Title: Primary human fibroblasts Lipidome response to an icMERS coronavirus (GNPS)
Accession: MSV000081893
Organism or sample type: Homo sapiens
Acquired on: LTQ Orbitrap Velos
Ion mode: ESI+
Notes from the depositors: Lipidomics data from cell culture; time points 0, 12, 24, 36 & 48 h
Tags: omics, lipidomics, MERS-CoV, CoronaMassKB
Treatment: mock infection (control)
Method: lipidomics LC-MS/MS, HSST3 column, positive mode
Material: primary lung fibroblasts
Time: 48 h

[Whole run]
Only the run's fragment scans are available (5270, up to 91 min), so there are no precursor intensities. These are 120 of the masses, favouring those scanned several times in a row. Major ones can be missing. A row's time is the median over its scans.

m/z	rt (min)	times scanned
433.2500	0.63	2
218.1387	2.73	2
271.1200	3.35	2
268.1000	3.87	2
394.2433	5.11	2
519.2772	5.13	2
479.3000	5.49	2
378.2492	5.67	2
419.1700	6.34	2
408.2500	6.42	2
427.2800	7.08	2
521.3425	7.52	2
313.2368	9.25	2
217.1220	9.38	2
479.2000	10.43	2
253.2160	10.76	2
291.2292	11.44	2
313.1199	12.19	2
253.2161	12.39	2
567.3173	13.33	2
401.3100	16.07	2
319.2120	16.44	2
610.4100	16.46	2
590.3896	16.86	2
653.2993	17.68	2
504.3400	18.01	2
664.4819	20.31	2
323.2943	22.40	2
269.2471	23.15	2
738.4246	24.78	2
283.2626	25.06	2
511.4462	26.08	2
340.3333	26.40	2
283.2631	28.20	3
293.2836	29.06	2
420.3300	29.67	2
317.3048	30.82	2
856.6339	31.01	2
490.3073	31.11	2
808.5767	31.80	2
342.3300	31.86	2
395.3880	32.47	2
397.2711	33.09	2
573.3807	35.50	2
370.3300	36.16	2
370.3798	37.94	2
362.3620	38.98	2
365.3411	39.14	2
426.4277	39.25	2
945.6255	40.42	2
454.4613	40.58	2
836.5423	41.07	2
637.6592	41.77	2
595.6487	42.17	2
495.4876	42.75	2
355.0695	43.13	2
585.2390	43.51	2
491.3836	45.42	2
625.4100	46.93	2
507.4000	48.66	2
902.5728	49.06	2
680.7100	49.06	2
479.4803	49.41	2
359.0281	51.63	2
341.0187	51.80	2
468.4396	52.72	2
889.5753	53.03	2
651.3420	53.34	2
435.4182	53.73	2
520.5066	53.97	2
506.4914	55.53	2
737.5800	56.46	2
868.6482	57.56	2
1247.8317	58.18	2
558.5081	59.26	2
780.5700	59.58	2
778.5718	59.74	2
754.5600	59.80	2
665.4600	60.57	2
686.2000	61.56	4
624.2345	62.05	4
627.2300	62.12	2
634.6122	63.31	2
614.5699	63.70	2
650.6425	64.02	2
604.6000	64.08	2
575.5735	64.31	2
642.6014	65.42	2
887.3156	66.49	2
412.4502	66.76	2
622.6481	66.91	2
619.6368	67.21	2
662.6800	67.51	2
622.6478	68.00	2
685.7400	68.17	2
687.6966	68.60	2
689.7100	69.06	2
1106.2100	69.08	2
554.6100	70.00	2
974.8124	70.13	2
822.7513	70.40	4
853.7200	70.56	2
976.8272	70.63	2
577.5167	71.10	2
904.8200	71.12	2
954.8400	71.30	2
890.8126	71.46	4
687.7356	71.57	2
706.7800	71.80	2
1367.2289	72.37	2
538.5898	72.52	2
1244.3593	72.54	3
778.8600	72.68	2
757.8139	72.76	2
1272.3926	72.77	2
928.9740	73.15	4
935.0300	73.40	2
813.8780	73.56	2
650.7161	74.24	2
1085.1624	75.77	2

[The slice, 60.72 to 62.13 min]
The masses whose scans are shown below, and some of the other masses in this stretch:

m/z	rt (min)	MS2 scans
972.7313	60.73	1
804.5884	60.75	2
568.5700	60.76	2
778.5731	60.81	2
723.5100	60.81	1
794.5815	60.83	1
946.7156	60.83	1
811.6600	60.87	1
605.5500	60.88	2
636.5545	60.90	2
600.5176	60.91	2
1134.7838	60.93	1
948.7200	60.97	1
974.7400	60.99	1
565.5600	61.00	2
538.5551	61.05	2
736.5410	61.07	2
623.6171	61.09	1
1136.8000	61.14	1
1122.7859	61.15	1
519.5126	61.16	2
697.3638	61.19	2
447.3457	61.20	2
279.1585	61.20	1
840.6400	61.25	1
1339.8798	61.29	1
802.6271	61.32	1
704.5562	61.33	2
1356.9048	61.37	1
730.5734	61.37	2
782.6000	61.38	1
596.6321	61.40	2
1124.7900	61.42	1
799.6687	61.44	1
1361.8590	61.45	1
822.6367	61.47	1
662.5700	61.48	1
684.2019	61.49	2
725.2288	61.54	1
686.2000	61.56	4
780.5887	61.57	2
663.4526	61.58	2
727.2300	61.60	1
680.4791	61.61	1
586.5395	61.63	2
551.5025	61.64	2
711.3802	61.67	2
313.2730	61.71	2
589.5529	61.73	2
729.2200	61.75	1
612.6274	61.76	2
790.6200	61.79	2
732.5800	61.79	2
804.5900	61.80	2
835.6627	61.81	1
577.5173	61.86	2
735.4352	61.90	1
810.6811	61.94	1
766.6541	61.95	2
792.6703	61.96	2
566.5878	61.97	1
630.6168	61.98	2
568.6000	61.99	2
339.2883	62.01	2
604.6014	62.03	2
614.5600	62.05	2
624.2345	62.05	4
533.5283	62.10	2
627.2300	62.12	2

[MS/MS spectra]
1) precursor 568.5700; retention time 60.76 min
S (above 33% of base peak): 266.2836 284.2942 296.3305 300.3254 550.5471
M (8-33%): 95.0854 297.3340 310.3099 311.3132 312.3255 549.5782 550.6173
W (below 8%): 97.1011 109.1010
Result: Reads as inorganic or metal-containing ion. A better scan would help confirm this. (p = 0.77)

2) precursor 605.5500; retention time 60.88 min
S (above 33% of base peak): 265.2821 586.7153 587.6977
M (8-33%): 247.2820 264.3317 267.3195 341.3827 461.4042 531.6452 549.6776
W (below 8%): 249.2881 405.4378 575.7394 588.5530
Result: Composition C39H73O4+; not identified further. A better scan would help confirm this.

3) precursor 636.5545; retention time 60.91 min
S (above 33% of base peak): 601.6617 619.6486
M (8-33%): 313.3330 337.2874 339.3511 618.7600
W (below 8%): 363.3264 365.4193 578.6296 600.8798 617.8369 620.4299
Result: Reads as inorganic or metal-containing ion. (p = 0.80)

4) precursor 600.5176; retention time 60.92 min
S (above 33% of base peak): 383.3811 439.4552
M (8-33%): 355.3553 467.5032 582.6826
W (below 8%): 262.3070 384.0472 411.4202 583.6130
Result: Composition C35H70NO6+; not identified further. A better scan would help confirm this. Some main peaks are unassigned, so the spectrum may be mixed.

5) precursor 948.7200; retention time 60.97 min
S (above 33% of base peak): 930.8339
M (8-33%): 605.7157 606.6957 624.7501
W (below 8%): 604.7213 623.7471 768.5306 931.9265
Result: Tentative composition C52H100NO13+. The selected precursor is its M+2 isotope peak.

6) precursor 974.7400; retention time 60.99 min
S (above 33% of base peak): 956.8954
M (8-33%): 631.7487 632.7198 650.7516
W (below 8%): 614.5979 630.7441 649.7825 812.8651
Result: Tentative composition C54H102NO13+. The selected precursor is its M+2 isotope peak.

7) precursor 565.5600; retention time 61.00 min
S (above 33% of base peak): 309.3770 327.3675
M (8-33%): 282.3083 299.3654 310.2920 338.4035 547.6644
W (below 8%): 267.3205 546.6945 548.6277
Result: Composition C36H73N2O2+; not identified further. A better scan would help confirm this. Some main peaks are unassigned, so the spectrum may be mixed.

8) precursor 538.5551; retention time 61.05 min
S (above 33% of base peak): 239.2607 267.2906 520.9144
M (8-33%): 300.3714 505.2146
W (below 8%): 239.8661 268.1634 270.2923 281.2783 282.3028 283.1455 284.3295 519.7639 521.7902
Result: Ion C35H72NO2+, likely [M+H]+ of C35H71NO2; structure open. A better scan would help confirm this. (p = 0.72)

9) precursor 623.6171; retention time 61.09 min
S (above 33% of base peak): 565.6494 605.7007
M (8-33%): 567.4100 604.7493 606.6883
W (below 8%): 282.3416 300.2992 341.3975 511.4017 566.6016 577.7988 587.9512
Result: Reads as inorganic or metal-containing ion. A better scan would help confirm this. (p = 0.78)

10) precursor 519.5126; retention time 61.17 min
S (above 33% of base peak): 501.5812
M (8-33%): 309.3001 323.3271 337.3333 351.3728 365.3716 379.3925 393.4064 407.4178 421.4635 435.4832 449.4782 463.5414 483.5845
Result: Tentative composition C35H67O2+. A better scan would help confirm this. Some main peaks are unassigned, so the spectrum may be mixed.

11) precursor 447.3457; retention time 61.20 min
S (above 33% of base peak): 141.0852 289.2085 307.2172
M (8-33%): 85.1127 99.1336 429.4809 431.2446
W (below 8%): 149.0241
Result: Tentative composition C28H47O4+. A better scan would help confirm this. Some main peaks are unassigned, so the spectrum may be mixed.

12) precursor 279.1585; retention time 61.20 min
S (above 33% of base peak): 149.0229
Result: Ion C16H23O4+, likely [M+H]+ of C16H22O4; structure open. A better scan would help confirm this. (p = 0.74).
Structure candidates for C16H22O4 [M+H]+, most likely first: Dibutyl phthalate, CCCCOC(=O)c1ccccc1C(=O)OCCCC 0.27; Diisobutyl phthalate, CC(C)COC(=O)c1ccccc1C(=O)OCC(C)C 0.06; Octyl hydrogen phthalate, CCCCCCCCOC(=O)c1ccccc1C(=O)O 0.06; not listed 0.61
Annotated peaks: 149.0229 C8H5O3+ loss of C8H18O

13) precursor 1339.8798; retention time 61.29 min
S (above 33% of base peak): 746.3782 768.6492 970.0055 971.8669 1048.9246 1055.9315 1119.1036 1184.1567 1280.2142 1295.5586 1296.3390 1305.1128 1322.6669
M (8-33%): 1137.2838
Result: Tentative composition C68H127N2O23+. This ion alone may not settle the call. Some main peaks are unassigned, so the spectrum may be mixed.

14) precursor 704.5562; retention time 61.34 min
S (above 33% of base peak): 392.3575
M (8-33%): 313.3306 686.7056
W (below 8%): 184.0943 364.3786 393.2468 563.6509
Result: [M+H]+ of PE O-34:1, C39H78NO7P. A better scan would help confirm this. (p = 0.93)

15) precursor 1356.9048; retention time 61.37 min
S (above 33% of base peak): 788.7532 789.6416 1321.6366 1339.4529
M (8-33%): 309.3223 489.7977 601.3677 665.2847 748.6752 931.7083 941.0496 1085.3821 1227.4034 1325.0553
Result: Tentative composition C68H130N3O23+. This ion alone may not settle the call. Some main peaks are unassigned, so the spectrum may be mixed.

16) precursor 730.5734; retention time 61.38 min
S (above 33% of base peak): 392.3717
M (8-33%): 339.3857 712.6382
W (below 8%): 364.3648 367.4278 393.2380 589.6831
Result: Tentative composition C41H81NO7P+. A better scan would help confirm this. Some main peaks are unassigned, so the spectrum may be mixed.

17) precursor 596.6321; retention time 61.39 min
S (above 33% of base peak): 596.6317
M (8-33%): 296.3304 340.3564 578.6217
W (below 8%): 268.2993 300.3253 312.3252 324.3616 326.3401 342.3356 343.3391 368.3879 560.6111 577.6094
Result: Ion C39H82NO2+, likely [M+H]+ of C39H81NO2; structure open. (p = 0.84).
Annotated peaks: 596.6317 C39H82NO2+ (precursor); 578.6217 C39H80NO+ loss of H2O; 560.6111 C39H78N+ loss of 2 H2O; 368.3879 C24H50NO+; 342.3356 C21H44NO2+; 340.3564 C22H46NO+; 326.3401 C21H44NO+; 324.3616 C22H46N+; 312.3252 C20H42NO+; 300.3253 C19H42NO+; 296.3304 C20H42N+; 268.2993 C18H38N+

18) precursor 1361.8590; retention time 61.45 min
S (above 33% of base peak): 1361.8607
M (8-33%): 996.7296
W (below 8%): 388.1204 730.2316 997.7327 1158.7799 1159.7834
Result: Ion C68H126N2NaO23+, likely [M+Na]+ of C68H126N2O23; structure open. (p = 0.85).
Structure candidates for C68H126N2O23 [M+Na]+, most likely first: Gb4Cer d18:1/24:0, CCCCCCCCCCCCCC=CC(O)C(COC1OC(CO)C(OC2OC(CO)C(OC3OC(CO)C(O)C(OC4OC(CO)C(O)C(O)C4NC(C)=O)C3O)C(O)C2O)C(O)C1O)NC(=O)CCCCCCCCCCCCCCCCCCCCCCC 0.12; not listed 0.88
Annotated peaks: 1361.8607 C68H126N2NaO23+ (precursor); 1158.7799 C60H113NNaO18+

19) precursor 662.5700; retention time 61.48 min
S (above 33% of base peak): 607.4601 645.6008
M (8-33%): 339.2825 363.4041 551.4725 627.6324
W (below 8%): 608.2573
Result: Tentative composition C41H76NO5+. A better scan would help confirm this. Some main peaks are unassigned, so the spectrum may be mixed.

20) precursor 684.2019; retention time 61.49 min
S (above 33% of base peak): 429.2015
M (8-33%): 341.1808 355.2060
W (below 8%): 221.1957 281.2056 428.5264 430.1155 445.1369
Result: Reads as siloxane background ion. A better scan would help confirm this. (p = 0.93)

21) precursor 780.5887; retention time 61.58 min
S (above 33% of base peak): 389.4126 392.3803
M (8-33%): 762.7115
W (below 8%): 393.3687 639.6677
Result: Tentative composition C45H83NO7P+. Some main peaks are unassigned, so the spectrum may be mixed.

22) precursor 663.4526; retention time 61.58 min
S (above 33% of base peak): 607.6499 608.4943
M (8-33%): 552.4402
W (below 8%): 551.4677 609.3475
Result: Tentative composition C42H64O4P+. A better scan would help confirm this. Some main peaks are unassigned, so the spectrum may be mixed.

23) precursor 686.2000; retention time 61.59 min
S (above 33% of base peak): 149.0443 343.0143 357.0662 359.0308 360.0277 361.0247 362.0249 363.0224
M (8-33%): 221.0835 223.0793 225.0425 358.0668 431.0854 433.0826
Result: Reads as siloxane background ion. (p = 0.95)

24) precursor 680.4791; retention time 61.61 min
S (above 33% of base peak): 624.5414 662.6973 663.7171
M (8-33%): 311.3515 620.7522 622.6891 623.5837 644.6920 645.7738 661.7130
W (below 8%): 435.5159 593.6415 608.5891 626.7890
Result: Tentative composition C42H67NO4P+. This ion alone may not settle the call.

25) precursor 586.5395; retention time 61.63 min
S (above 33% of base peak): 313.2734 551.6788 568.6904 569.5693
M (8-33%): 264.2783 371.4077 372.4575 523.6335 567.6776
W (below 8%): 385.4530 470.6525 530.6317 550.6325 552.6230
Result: Tentative composition C35H72NO5+.

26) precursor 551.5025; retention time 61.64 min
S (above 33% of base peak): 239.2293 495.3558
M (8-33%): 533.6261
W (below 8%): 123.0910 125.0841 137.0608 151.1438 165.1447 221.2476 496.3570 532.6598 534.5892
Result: Composition C35H67O4+; not identified further. A better scan would help confirm this.

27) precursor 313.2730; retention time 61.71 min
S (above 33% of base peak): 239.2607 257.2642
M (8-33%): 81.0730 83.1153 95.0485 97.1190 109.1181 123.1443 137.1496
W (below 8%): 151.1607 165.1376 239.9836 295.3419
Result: Composition C19H37O3+; not identified further. A better scan would help confirm this. Some main peaks are unassigned, so the spectrum may be mixed.

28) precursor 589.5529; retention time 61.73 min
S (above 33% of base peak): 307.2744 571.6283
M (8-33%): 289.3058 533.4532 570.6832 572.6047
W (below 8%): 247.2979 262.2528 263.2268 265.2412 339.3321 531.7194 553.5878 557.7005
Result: Composition C39H73O3+; not identified further. A better scan would help confirm this. Some main peaks are unassigned, so the spectrum may be mixed.

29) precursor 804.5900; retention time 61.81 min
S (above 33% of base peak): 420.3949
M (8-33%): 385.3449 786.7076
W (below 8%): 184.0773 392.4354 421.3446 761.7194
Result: Composition C47H83NO7P+; not identified further. A better scan would help confirm this. (p = 0.96).
Annotated peaks: 385.3449 C27H45O+

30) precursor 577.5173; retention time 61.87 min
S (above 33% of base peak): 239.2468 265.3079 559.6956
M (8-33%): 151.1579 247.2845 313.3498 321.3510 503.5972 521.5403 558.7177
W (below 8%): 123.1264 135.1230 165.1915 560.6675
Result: Composition C37H69O4+; not identified further. A better scan would help confirm this.

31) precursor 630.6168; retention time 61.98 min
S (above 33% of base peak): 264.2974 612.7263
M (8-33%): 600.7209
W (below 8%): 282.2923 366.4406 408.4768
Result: Composition C42H80NO2+; not identified further. A better scan would help confirm this. Some main peaks are unassigned, so the spectrum may be mixed.

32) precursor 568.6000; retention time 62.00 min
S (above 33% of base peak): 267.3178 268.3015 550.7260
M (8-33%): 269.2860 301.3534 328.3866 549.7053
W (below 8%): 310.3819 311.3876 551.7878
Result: Tentative composition C37H78NO2+. A better scan would help confirm this.

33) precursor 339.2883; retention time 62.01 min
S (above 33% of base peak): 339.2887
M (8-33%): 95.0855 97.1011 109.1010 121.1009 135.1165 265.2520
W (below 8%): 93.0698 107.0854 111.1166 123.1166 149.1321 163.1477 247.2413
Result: Ion C21H39O3+, likely [M+H-H2O]+ of C21H40O4; structure open. (p = 0.84).
Annotated peaks: 339.2887 C21H39O3+ (precursor); 265.2520 C18H33O+ loss of C3H6O2; 247.2413 C18H31+ loss of C3H8O3; 163.1477 C12H19+ loss of C9H20O3; 149.1321 C11H17+ loss of C10H22O3; 135.1165 C10H15+; 123.1166 C9H15+; 121.1009 C9H13+; 111.1166 C8H15+; 109.1010 C8H13+; 107.0854 C8H11+; 97.1011 C7H13+; 95.0855 C7H11+; 93.0698 C7H9+

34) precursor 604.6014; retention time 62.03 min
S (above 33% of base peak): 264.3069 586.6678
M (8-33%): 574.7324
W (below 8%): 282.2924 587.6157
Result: Composition C40H78NO2+; not identified further. A better scan would help confirm this. Some main peaks are unassigned, so the spectrum may be mixed.

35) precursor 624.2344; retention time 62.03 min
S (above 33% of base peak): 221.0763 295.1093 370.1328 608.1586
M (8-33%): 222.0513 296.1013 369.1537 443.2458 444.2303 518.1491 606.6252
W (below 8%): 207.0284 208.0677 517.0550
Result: Reads as siloxane background ion. A better scan would help confirm this. (p = 0.93)

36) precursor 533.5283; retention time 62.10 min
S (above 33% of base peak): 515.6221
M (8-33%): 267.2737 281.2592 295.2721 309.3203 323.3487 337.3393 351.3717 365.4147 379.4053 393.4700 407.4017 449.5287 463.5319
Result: Composition C36H69O2+; not identified further. A better scan would help confirm this. Some main peaks are unassigned, so the spectrum may be mixed.

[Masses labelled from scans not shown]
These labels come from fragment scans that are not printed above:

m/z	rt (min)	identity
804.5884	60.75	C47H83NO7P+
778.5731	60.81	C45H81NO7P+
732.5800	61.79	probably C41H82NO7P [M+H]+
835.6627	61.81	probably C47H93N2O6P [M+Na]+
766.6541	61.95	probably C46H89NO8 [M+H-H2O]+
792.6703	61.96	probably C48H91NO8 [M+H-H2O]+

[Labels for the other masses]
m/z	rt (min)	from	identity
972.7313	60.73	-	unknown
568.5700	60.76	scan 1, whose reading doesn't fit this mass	unknown
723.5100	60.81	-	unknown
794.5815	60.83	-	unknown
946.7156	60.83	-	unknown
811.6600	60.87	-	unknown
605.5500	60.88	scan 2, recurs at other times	probably C39H73O4+ (perhaps background, or a peak's tail)
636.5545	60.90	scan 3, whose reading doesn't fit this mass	unknown
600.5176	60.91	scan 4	probably C35H70NO6+ (the spectrum may be mixed)
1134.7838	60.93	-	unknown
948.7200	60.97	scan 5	perhaps an isotope peak of C52H100NO13+
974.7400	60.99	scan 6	perhaps an isotope peak of C54H102NO13+
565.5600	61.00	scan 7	probably C36H73N2O2+ (the spectrum may be mixed)
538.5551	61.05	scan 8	probably C35H71NO2 [M+H]+
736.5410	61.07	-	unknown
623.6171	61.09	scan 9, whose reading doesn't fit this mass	unknown
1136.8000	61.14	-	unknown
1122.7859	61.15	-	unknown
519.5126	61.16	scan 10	tentatively C35H67O2+ (the spectrum may be mixed)
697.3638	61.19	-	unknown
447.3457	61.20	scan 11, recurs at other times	tentatively C28H47O4+ (the spectrum may be mixed) (perhaps background, or a peak's tail)
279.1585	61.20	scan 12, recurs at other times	probably C16H22O4 [M+H]+ (perhaps background, or a peak's tail)
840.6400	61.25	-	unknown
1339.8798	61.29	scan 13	tentatively C68H127N2O23+ (the spectrum may be mixed)
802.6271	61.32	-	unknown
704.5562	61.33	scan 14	likely PE O-34:1, C39H78NO7P [M+H]+
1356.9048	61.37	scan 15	tentatively C68H130N3O23+ (the spectrum may be mixed)
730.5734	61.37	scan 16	tentatively C41H81NO7P+ (the spectrum may be mixed)
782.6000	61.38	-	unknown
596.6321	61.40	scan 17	probably C39H81NO2 [M+H]+
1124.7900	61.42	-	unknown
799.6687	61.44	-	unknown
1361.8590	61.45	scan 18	probably C68H126N2O23 [M+Na]+
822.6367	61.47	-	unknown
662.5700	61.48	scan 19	tentatively C41H76NO5+ (the spectrum may be mixed)
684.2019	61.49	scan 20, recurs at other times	probably a siloxane background ion (perhaps background, or a peak's tail)
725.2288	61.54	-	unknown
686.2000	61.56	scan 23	probably a siloxane background ion
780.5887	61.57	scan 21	tentatively C45H83NO7P+ (the spectrum may be mixed)
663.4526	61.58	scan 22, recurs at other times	tentatively C42H64O4P+ (the spectrum may be mixed) (perhaps background, or a peak's tail)
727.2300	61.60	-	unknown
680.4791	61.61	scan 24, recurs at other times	tentatively C42H67NO4P+ (perhaps background, or a peak's tail)
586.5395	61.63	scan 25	tentatively C35H72NO5+
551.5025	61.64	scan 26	probably C35H67O4+
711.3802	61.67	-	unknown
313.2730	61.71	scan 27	probably C19H37O3+ (the spectrum may be mixed)
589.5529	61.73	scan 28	probably C39H73O3+ (the spectrum may be mixed)
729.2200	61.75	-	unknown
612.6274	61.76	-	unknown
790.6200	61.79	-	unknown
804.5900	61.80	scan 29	probably C47H83NO7P+
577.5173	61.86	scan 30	probably C37H69O4+
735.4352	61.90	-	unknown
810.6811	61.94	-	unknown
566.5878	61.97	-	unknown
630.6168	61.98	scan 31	probably C42H80NO2+ (the spectrum may be mixed)
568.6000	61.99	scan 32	tentatively C37H78NO2+
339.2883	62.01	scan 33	probably C21H40O4 [M+H-H2O]+
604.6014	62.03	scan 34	probably C40H78NO2+ (the spectrum may be mixed)
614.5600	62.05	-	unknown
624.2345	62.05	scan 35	probably a siloxane background ion
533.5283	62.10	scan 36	probably C36H69O2+ (the spectrum may be mixed)
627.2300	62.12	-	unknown